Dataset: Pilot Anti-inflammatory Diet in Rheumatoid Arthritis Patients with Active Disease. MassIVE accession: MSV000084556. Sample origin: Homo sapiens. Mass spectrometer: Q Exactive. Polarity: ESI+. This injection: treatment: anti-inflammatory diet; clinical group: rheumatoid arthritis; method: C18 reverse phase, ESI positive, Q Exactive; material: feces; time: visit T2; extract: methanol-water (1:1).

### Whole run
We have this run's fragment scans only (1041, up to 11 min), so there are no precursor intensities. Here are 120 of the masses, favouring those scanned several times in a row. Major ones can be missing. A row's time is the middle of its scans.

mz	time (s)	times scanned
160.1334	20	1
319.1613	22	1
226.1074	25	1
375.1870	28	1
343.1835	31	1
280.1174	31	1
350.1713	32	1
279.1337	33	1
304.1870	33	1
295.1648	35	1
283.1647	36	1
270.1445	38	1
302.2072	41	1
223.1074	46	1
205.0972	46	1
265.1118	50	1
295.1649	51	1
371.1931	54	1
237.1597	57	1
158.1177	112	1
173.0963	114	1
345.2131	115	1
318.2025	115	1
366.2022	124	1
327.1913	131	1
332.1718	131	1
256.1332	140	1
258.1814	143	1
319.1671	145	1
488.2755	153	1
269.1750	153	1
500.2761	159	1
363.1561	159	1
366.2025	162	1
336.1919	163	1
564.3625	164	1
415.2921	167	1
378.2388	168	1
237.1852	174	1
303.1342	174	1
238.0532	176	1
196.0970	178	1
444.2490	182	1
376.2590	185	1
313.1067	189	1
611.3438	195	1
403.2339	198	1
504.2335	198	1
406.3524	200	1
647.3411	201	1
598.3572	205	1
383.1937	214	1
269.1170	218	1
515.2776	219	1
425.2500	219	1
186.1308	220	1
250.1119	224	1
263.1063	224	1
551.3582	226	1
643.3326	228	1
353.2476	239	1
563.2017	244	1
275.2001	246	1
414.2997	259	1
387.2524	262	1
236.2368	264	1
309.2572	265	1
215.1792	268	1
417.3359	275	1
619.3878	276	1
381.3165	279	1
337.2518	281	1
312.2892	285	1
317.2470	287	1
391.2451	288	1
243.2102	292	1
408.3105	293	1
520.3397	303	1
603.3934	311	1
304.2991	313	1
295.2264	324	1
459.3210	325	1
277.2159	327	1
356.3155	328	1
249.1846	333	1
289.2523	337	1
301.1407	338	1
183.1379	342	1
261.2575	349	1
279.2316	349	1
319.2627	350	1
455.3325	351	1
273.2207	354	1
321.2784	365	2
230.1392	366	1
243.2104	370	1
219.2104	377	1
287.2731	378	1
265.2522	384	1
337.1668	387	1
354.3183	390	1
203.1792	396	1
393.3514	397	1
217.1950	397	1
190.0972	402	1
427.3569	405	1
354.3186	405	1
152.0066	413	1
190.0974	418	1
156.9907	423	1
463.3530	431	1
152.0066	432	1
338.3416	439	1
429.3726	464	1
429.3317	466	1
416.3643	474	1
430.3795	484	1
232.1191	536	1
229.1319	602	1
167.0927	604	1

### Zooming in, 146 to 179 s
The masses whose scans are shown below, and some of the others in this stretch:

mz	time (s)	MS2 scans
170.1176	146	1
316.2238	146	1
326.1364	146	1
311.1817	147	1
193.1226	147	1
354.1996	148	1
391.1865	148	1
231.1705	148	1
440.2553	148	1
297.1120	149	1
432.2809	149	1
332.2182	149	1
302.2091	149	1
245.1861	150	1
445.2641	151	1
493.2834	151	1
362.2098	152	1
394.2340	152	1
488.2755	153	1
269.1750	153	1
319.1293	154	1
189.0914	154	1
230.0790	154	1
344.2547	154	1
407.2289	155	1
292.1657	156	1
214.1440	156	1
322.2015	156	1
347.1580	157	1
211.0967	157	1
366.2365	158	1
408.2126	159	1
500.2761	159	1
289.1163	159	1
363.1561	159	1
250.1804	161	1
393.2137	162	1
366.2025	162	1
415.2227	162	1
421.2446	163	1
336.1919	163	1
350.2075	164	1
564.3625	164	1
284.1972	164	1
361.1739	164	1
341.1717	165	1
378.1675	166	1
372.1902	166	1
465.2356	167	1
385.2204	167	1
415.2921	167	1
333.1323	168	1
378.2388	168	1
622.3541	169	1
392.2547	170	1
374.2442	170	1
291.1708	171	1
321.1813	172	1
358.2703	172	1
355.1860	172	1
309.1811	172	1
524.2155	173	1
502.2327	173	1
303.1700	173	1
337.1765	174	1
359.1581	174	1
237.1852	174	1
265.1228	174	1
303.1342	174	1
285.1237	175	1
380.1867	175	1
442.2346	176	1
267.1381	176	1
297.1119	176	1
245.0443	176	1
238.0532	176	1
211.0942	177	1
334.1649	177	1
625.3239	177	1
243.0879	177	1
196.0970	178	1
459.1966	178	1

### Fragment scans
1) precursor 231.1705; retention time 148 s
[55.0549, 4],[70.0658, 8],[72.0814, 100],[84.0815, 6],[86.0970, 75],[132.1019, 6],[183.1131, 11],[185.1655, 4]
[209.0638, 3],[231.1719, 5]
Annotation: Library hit: ValylIsoleucine; C11H22N2O3; [M+H]+; CCC(C)C(NC(=O)C(N)C(C)C)C(=O)O. Isomers are not excluded.
Peak assignments: 55.0549 = C4H7+; 70.0658 = C4H8N+; 72.0814 = C4H10N+; 84.0815 = C5H10N+; 86.0970 = C5H12N+; 132.1019 = C6H14NO2+ (C5H9NO lost); 185.1655 = C10H21N2O+ (CH2O2 lost); 231.1719 = C11H23N2O3+ (precursor)

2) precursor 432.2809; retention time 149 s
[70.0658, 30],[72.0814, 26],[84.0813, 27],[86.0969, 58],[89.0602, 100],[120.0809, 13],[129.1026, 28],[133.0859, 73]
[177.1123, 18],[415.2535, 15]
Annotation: Composition C18H42NO10+; not identified further. Likely class: Organooxygen compounds.
Peak assignments: 89.0602 = C4H9O2+; 133.0859 = C6H13O3+; 177.1123 = C8H17O4+; 415.2535 = C18H39O10+ (NH3 lost)

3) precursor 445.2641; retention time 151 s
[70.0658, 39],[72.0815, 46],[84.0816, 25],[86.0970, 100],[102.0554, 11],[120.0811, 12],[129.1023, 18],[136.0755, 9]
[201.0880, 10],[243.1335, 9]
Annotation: C20H37N4O7+; most likely C20H36N4O7 as [M+H]+. No structure assigned.
Peak assignments: 70.0658 = C4H8N+; 72.0815 = C4H10N+; 84.0816 = C5H10N+; 86.0970 = C5H12N+; 102.0554 = C4H8NO2+; 120.0811 = C8H10N+; 129.1023 = C6H13N2O+; 136.0755 = C8H10NO+; 201.0880 = C8H13N2O4+; 243.1335 = C11H19N2O4+
Ranked candidates for C20H36N4O7 [M+H]+: CCC(C)C(NC(=O)C(C)NC(=O)C(CCC(=O)O)NC(=O)C(N)CC(C)C)C(=O)O (in silico): 0.10; not listed: 0.90

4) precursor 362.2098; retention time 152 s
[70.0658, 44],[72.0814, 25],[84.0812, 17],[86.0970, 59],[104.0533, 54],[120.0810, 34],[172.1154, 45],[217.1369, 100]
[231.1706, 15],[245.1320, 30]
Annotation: C16H32N3O4S+; most likely C16H31N3O4S as [M+H]+. No structure assigned.
Peak assignments: 70.0658 = C4H8N+; 72.0814 = C4H10N+; 84.0812 = C5H10N+; 86.0970 = C5H12N+; 104.0533 = C4H10NS+; 120.0810 = C8H10N+; 172.1154 = C9H18NS+; 217.1369 = C10H21N2OS+; 231.1706 = C11H23N2O3+; 245.1320 = C11H21N2O2S+

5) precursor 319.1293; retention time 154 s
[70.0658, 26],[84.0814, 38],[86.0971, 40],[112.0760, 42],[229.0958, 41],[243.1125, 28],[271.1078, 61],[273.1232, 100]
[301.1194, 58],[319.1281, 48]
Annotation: C16H19N2O5+; most likely C16H18N2O5 as [M+H]+. No structure assigned.
Peak assignments: 70.0658 = C4H8N+; 84.0814 = C5H10N+; 86.0971 = C5H12N+; 112.0760 = C6H10NO+; 229.0958 = C10H15NO5+•; 243.1125 = C14H15N2O2+ (C2H4O3 lost); 271.1078 = C15H15N2O3+ (CH4O2 lost); 273.1232 = C15H17N2O3+ (CH2O2 lost); 301.1194 = C16H17N2O4+ (H2O lost); 319.1281 = C16H19N2O5+ (precursor)

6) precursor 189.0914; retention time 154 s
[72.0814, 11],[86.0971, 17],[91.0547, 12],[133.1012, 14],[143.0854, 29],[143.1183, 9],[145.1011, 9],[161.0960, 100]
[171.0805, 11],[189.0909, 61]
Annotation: The ion is best explained as C12H13O2+.
Peak assignments: 91.0547 = C7H7+ (C5H6O2 lost); 133.1012 = C10H13+ (C2O2 lost); 143.0854 = C11H11+ (CH2O2 lost); 145.1011 = C11H13+ (CO2 lost); 161.0960 = C11H13O+ (CO lost); 171.0805 = C12H11O+ (H2O lost); 189.0909 = C12H13O2+ (precursor)

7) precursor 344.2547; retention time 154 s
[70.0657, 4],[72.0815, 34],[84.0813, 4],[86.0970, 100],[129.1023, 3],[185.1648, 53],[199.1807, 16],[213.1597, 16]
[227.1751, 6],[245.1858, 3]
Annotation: [M+H]+ of C17H33N3O4; a weak lead is Val-Leu-Ile, CCC(C)C(NC(=O)C(CC(C)C)NC(=O)C(N)C(C)C)C(=O)O or something close to it.
Peak assignments: 72.0815 = C4H10N+; 84.0813 = C5H10N+; 86.0970 = C5H12N+; 185.1648 = C10H21N2O+; 199.1807 = C11H23N2O+; 213.1597 = C11H21N2O2+; 227.1751 = C12H23N2O2+

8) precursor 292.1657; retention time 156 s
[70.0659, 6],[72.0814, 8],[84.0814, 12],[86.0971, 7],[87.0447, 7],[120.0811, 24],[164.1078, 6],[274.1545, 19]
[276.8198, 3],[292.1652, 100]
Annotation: Ion formula probably C15H22N3O3+.
Peak assignments: 70.0659 = C4H8N+; 72.0814 = C4H10N+; 84.0814 = C5H10N+; 86.0971 = C5H12N+; 87.0447 = C4H7O2+; 120.0811 = C8H10N+; 164.1078 = C10H14NO+; 274.1545 = C15H20N3O2+ (H2O lost); 292.1652 = C15H22N3O3+ (precursor)

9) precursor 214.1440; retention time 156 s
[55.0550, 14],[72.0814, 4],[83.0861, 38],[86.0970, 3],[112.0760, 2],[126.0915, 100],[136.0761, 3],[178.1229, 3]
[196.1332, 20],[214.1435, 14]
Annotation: Composition C11H20NO3+; not identified further.
Peak assignments: 55.0550 = C4H7+; 83.0861 = C6H11+; 126.0915 = C7H12NO+ (C4H8O2 lost); 196.1332 = C11H18NO2+ (H2O lost); 214.1435 = C11H20NO3+ (precursor)

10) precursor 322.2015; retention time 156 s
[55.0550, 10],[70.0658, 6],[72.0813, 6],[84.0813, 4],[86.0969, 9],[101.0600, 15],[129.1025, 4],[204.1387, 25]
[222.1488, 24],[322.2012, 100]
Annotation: Composition C18H28NO4+; not identified further.
Peak assignments: 55.0550 = C4H7+; 70.0658 = C4H8N+; 72.0813 = C4H10N+; 84.0813 = C5H10N+; 86.0969 = C5H12N+; 101.0600 = C5H9O2+; 204.1387 = C13H18NO+; 222.1488 = C13H20NO2+; 322.2012 = C18H28NO4+ (precursor)

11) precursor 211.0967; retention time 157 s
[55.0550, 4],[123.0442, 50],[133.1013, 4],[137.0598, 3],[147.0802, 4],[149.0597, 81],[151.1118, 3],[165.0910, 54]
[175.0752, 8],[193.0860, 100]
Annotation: C11H15O4+; most likely C11H14O4 as [M+H]+. No structure assigned.
Peak assignments: 123.0442 = C7H7O2+ (C4H8O2 lost); 149.0597 = C9H9O2+ (C2H6O2 lost); 165.0910 = C10H13O2+ (CH2O2 lost); 175.0752 = C11H11O2+ (2 H2O lost); 193.0860 = C11H13O3+ (H2O lost)
Ranked candidates for C11H14O4 [M+H]+: O=C(O)CCCCc1cc(O)cc(O)c1: 0.42; 5-34DiHydroxyPhenylValeric acid, O=C(O)CCCCc1ccc(O)c(O)c1: 0.08; not listed: 0.50

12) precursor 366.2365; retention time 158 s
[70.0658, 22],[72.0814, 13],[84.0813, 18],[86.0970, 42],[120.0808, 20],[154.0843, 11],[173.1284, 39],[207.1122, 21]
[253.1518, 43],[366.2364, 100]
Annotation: Comes out with scan 7, and together they fit one molecule, C17H33N3O4, as [M+H]+ there and [M+Na]+ here. The ion is then C17H33N3NaO4+.
Peak assignments: 70.0658 = C4H8N+; 72.0814 = C4H10N+; 84.0813 = C5H10N+; 86.0970 = C5H12N+; 120.0808 = C8H10N+; 154.0843 = C6H13NNaO2+; 173.1284 = C8H17N2O2+; 253.1518 = C11H22N2NaO3+; 366.2364 = C17H33N3NaO4+ (precursor)

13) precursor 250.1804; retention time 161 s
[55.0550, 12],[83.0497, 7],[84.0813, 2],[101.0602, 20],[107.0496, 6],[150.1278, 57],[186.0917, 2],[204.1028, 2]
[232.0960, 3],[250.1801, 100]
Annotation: Composition C15H24NO2+; not identified further. May be an in-source fragment.
Peak assignments: 55.0550 = C4H7+; 83.0497 = C5H7O+; 101.0602 = C5H9O2+; 107.0496 = C7H7O+; 150.1278 = C10H16N+; 250.1801 = C15H24NO2+ (precursor)

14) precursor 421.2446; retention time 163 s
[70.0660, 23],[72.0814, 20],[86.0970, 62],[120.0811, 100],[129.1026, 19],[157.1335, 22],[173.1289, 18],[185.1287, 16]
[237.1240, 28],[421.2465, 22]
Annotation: C21H33N4O5+; most likely C21H32N4O5 as [M+H]+. No structure assigned.
Peak assignments: 70.0660 = C4H8N+; 72.0814 = C4H10N+; 86.0970 = C5H12N+; 120.0811 = C8H10N+; 129.1026 = C6H13N2O+; 157.1335 = C8H17N2O+; 173.1289 = C8H17N2O2+; 185.1287 = C9H17N2O2+; 237.1240 = C12H17N2O3+; 421.2465 = C21H33N4O5+ (precursor)

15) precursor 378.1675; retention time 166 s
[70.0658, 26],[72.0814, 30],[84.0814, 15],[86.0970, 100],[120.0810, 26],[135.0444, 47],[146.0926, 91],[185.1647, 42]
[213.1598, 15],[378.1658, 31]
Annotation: Fragments with one fitting formula: 146.0926 C5H12N3O2+, 120.0810 C8H10N+, 86.0970 C5H12N+, 84.0814 C5H10N+, 72.0814 C4H10N+, 70.0658 C4H8N+.

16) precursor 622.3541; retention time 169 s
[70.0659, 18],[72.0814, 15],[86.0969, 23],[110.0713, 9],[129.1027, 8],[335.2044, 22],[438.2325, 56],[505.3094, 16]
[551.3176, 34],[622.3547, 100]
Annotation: C27H49N7NaO8+; most likely C27H49N7O8 as [M+Na]+. No structure assigned. This ion alone may not settle the call.
Peak assignments: 70.0659 = C4H8N+; 72.0814 = C4H10N+; 86.0969 = C5H12N+; 110.0713 = C5H8N3+; 129.1027 = C6H13N2O+; 622.3547 = C27H49N7NaO8+ (precursor)

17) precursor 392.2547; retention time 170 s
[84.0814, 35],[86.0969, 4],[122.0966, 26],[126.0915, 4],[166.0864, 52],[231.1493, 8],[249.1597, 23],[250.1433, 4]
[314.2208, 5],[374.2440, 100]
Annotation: Ion formula probably C21H34N3O4+. The call may need more than this one scan.
Peak assignments: 84.0814 = C5H10N+; 122.0966 = C8H12N+; 126.0915 = C7H12NO+; 166.0864 = C9H12NO2+; 231.1493 = C14H19N2O+; 249.1597 = C14H21N2O2+; 250.1433 = C14H20NO3+; 374.2440 = C21H32N3O3+ (H2O lost)

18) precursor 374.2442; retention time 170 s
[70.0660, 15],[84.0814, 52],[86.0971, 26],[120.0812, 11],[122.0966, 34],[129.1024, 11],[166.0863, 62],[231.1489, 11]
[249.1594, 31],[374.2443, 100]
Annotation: Ion formula probably C21H32N3O3+. A better scan would help confirm this.
Peak assignments: 70.0660 = C4H8N+; 84.0814 = C5H10N+; 86.0971 = C5H12N+; 120.0812 = C8H10N+; 122.0966 = C8H12N+; 129.1024 = C6H13N2O+; 166.0863 = C9H12NO2+; 231.1489 = C14H19N2O+; 249.1594 = C14H21N2O2+; 374.2443 = C21H32N3O3+ (precursor)

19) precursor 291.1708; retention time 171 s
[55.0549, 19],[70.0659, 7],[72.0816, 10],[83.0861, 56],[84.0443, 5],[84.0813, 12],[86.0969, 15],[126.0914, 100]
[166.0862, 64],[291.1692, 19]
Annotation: Ion formula probably C16H23N2O3+.
Peak assignments: 55.0549 = C4H7+; 70.0659 = C4H8N+; 72.0816 = C4H10N+; 83.0861 = C6H11+; 84.0443 = C4H6NO+; 84.0813 = C5H10N+; 86.0969 = C5H12N+; 126.0914 = C7H12NO+; 166.0862 = C9H12NO2+; 291.1692 = C16H23N2O3+ (precursor)

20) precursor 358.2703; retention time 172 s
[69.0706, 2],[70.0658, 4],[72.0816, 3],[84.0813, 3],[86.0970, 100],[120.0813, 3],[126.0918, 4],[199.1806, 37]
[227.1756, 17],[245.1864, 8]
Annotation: C18H36N3O4+; most likely C18H35N3O4 as [M+H]+. No structure assigned.
Peak assignments: 86.0970 = C5H12N+; 199.1806 = C11H23N2O+; 227.1756 = C12H23N2O2+; 245.1864 = C12H25N2O3+
Ranked candidates for C18H35N3O4 [M+H]+: Leu-leu-leu, CC(C)CC(N)C(=O)NC(CC(C)C)C(=O)NC(CC(C)C)C(=O)O: 0.15; Ile-Ile-Ile, CCC(C)C(N)C(=O)NC(C(=O)NC(C(=O)O)C(C)CC)C(C)CC: 0.04; not listed: 0.81

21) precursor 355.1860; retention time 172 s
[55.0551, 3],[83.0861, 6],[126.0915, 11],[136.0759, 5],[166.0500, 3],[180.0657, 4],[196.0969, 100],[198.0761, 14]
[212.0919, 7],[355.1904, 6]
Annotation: Ion formula probably C17H27N2O6+. This ion alone may not settle the call.
Peak assignments: 83.0861 = C6H11+; 126.0915 = C7H12NO+; 136.0759 = C8H10NO+; 196.0969 = C10H14NO3+; 198.0761 = C9H12NO4+; 212.0919 = C10H14NO4+; 355.1904 = C17H27N2O6+ (precursor)

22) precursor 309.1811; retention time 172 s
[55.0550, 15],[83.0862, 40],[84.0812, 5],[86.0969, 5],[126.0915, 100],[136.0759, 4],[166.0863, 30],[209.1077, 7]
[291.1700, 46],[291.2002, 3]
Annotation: Composition C16H25N2O4+; not identified further. A better scan would help confirm this.
Peak assignments: 55.0550 = C4H7+; 83.0862 = C6H11+; 84.0812 = C5H10N+; 86.0969 = C5H12N+; 126.0915 = C7H12NO+; 166.0863 = C9H12NO2+; 209.1077 = C14H13N2+; 291.1700 = C16H23N2O3+ (H2O lost)

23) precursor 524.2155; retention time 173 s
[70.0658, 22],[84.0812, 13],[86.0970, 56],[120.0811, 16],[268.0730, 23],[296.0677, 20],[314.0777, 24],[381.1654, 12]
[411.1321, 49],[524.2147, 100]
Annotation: C21H35N5NaO7S+; most likely C21H35N5O7S as [M+Na]+. No structure assigned. This ion alone may not settle the call.
Peak assignments: 70.0658 = C4H8N+; 84.0812 = C5H10N+; 86.0970 = C5H12N+; 120.0811 = C8H10N+; 524.2147 = C21H35N5NaO7S+ (precursor)

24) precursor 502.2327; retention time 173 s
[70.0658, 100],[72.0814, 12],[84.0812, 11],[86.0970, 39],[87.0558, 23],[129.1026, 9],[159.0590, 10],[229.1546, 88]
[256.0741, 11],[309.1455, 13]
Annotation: Appears at about the same time as scan 23, and together they fit one molecule, C21H35N5O7S, as [M+Na]+ there and [M+H]+ here. The ion is then C21H36N5O7S+.
Peak assignments: 70.0658 = C4H8N+; 72.0814 = C4H10N+; 84.0812 = C5H10N+; 86.0970 = C5H12N+; 87.0558 = C3H7N2O+; 129.1026 = C6H13N2O+; 159.0590 = C6H11N2OS+; 229.1546 = C11H21N2O3+; 309.1455 = C15H21N2O5+

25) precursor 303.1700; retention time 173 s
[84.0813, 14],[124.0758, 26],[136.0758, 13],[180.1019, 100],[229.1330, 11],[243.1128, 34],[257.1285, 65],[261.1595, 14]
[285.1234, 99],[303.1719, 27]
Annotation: Ion formula probably C17H23N2O3+.
Peak assignments: 84.0813 = C5H10N+; 124.0758 = C7H10NO+; 136.0758 = C8H10NO+; 180.1019 = C10H14NO2+; 229.1330 = C14H17N2O+ (C3H6O2 lost); 243.1128 = C14H15N2O2+ (C3H8O lost); 257.1285 = C15H17N2O2+ (C2H6O lost); 261.1595 = C15H21N2O2+ (C2H2O lost); 303.1719 = C17H23N2O3+ (precursor)

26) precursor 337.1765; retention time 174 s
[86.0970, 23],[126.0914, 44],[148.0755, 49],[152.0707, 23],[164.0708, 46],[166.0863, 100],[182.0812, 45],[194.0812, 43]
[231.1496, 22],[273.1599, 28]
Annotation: C17H25N2O5+; most likely C17H24N2O5 as [M+H]+. No structure assigned.
Peak assignments: 86.0970 = C5H12N+; 126.0914 = C7H12NO+; 148.0755 = C9H10NO+; 152.0707 = C8H10NO2+; 164.0708 = C9H10NO2+; 166.0863 = C9H12NO2+; 182.0812 = C9H12NO3+; 194.0812 = C10H12NO3+; 231.1496 = C14H19N2O+; 273.1599 = C16H21N2O2+ (CH2O2 + H2O lost)

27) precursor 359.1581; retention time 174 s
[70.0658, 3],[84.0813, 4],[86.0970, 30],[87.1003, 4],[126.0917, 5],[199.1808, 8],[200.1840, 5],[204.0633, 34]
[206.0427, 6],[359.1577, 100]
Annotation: Comes out with scan 26, and together they fit one molecule, C17H24N2O5, as [M+H]+ there and [M+Na]+ here. So this ion is probably C17H24N2NaO5+.
Peak assignments: 70.0658 = C4H8N+; 84.0813 = C5H10N+; 86.0970 = C5H12N+; 126.0917 = C7H12NO+; 204.0633 = C9H11NNaO3+; 206.0427 = C8H9NNaO4+; 359.1577 = C17H24N2NaO5+ (precursor)

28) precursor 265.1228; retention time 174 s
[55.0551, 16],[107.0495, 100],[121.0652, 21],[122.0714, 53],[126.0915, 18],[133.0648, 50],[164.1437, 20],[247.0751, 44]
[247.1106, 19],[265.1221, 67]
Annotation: Possibly a dimer of the ion at 133.0648. Fragments with one fitting formula: 126.0915 C7H12NO+, 122.0714 C6H8N3+, 121.0652 C8H9O+, 107.0495 C7H7O+, 55.0551 C4H7+.

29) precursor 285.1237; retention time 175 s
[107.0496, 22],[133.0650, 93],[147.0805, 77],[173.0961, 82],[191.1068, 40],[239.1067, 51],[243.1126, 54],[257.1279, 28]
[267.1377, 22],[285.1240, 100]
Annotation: Ion formula probably C16H17N2O3+. A better scan would help confirm this.
Peak assignments: 107.0496 = C7H7O+; 133.0650 = C9H9O+; 147.0805 = C10H11O+; 173.0961 = C12H13O+; 191.1068 = C12H15O2+ (C4H2N2O lost); 243.1126 = C14H15N2O2+ (C2H2O lost); 257.1279 = C15H17N2O2+ (CO lost); 285.1240 = C16H17N2O3+ (precursor)

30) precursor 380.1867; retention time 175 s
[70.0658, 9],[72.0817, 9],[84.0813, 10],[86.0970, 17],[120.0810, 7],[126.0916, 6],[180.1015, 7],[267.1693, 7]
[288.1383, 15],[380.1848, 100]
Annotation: Fragments with one fitting formula: 126.0916 C7H12NO+, 120.0810 C8H10N+, 86.0970 C5H12N+, 84.0813 C5H10N+, 72.0817 C4H10N+, 70.0658 C4H8N+.

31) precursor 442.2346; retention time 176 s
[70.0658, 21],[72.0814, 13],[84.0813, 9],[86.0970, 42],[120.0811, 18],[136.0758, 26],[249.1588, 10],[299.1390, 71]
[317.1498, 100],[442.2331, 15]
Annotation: Ranked ion formulas (unconfirmed): C24H32N3O5+, score 0.09. Fragments with one fitting formula: 120.0811 C8H10N+, 86.0970 C5H12N+, 84.0813 C5H10N+, 72.0814 C4H10N+, 70.0658 C4H8N+.

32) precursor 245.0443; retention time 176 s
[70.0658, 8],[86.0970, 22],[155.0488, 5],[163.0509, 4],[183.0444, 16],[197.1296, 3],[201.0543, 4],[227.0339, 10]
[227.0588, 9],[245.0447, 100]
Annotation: Precursor loses H2O to 227.0339, CO2 to 201.0543. Fragments with one fitting formula: 70.0658 C4H8N+.

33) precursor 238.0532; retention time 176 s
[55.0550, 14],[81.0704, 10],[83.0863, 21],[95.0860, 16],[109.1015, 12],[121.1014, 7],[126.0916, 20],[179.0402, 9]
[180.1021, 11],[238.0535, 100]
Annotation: Ranked ion formulas (unconfirmed): C11H12NO3S+, score 0.79. If right, neutral C11H11NO3S, [M+H]+. If C11H12NO3S+: fragment formulas: 81.0704 C6H9+, 55.0550 C4H7+.

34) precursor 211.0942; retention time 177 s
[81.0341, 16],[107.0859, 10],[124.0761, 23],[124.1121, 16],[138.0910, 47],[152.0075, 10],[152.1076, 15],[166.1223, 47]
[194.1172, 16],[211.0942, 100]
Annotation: Ion formula probably C9H16NaO4+. A better scan would help confirm this.

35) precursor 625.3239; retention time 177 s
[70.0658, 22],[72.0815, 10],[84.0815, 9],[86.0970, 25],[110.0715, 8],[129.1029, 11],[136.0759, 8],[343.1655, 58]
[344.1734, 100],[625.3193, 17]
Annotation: Fragments with one fitting formula: 136.0759 C8H10NO+, 129.1029 C6H13N2O+, 110.0715 C5H8N3+, 86.0970 C5H12N+, 84.0815 C5H10N+, 72.0815 C4H10N+, 70.0658 C4H8N+.

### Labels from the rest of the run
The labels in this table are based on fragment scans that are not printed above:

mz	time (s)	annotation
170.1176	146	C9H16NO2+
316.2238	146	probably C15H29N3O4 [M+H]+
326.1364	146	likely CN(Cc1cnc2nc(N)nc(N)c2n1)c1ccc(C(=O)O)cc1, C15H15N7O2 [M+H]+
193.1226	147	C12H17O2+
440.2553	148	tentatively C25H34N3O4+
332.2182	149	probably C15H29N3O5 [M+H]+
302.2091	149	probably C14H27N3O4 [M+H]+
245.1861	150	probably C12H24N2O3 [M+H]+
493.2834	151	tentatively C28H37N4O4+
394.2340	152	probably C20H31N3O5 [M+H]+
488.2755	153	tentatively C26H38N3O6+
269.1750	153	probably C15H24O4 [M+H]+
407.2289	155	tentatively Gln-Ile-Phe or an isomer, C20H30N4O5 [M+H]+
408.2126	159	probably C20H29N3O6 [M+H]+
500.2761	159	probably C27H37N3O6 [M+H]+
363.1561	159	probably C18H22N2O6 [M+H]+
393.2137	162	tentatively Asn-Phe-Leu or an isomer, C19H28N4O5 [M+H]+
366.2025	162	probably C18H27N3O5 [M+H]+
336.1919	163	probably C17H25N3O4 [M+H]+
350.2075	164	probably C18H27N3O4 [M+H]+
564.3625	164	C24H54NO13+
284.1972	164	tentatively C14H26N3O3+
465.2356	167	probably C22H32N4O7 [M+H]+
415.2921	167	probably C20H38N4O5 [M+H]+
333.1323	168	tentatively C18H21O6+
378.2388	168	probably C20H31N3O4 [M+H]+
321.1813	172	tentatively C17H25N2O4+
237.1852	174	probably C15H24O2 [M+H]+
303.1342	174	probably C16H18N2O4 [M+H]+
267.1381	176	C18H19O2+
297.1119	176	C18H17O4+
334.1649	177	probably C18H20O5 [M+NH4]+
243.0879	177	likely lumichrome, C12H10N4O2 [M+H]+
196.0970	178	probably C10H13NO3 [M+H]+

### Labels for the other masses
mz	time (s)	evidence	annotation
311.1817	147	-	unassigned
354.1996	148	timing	probably [M+Na]+ of the molecule that gives 332.2182 (C15H29N3O5)
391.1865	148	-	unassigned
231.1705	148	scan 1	putatively ValylIsoleucine or an isomer, C11H22N2O3 [M+H]+
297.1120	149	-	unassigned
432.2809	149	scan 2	C18H42NO10+
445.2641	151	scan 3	probably C20H36N4O7 [M+H]+
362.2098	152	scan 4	probably C16H31N3O4S [M+H]+
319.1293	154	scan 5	probably C16H18N2O5 [M+H]+
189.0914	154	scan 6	C12H13O2+
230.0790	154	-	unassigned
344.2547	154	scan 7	tentatively Val-Leu-Ile or an isomer, C17H33N3O4 [M+H]+
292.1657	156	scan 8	tentatively C15H22N3O3+
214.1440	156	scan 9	C11H20NO3+
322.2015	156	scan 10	C18H28NO4+
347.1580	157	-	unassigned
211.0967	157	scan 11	probably C11H14O4 [M+H]+
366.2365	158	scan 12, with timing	probably [M+Na]+ of the molecule that gives 344.2547 (tentatively Val-Leu-Ile or an isomer)
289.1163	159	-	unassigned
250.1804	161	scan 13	C15H24NO2+
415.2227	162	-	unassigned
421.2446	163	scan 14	probably C21H32N4O5 [M+H]+
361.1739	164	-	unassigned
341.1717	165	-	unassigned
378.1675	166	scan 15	unassigned
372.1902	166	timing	probably [M+Na]+ of the molecule that gives 350.2075 (C18H27N3O4)
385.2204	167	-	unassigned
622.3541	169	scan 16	probably C27H49N7O8 [M+Na]+
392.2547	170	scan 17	tentatively C21H34N3O4+
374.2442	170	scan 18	tentatively C21H32N3O3+
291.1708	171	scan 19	tentatively C16H23N2O3+
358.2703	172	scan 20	probably C18H35N3O4 [M+H]+
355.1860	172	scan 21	tentatively C17H27N2O6+
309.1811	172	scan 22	probably C16H25N2O4+
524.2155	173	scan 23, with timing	probably [M+Na]+ of the molecule that gives 502.2327 (C21H35N5O7S)
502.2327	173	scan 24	probably C21H35N5O7S [M+H]+
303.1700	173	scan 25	tentatively C17H23N2O3+
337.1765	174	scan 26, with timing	probably [M+H]+ of the molecule that gives 359.1581 (C17H24N2O5)
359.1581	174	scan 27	probably C17H24N2O5 [M+Na]+
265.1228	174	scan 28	unassigned
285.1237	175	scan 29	tentatively C16H17N2O3+
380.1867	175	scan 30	unassigned
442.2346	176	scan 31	unassigned
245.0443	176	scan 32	unassigned
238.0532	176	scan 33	unassigned
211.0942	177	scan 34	tentatively C9H16NaO4+
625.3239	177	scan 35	unassigned
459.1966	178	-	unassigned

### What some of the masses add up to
- At 149 s, 2 masses probably come from one molecule, C15H29N3O5: 332.2182 [M+H]+ and 354.1996 [M+Na]+.
- At 154 s, 2 masses probably come from one molecule, tentatively Val-Leu-Ile or an isomer (C17H33N3O4): 344.2547 [M+H]+ and 366.2365 [M+Na]+.
- At 164 s, 2 masses probably come from one molecule, C18H27N3O4: 350.2075 [M+H]+ and 372.1902 [M+Na]+.
- At 173 s, 2 masses probably come from one molecule, C21H35N5O7S: 502.2327 [M+H]+ and 524.2155 [M+Na]+.
- At 174 s, 2 masses probably come from one molecule, C17H24N2O5: 359.1581 [M+Na]+ and 337.1765 [M+H]+.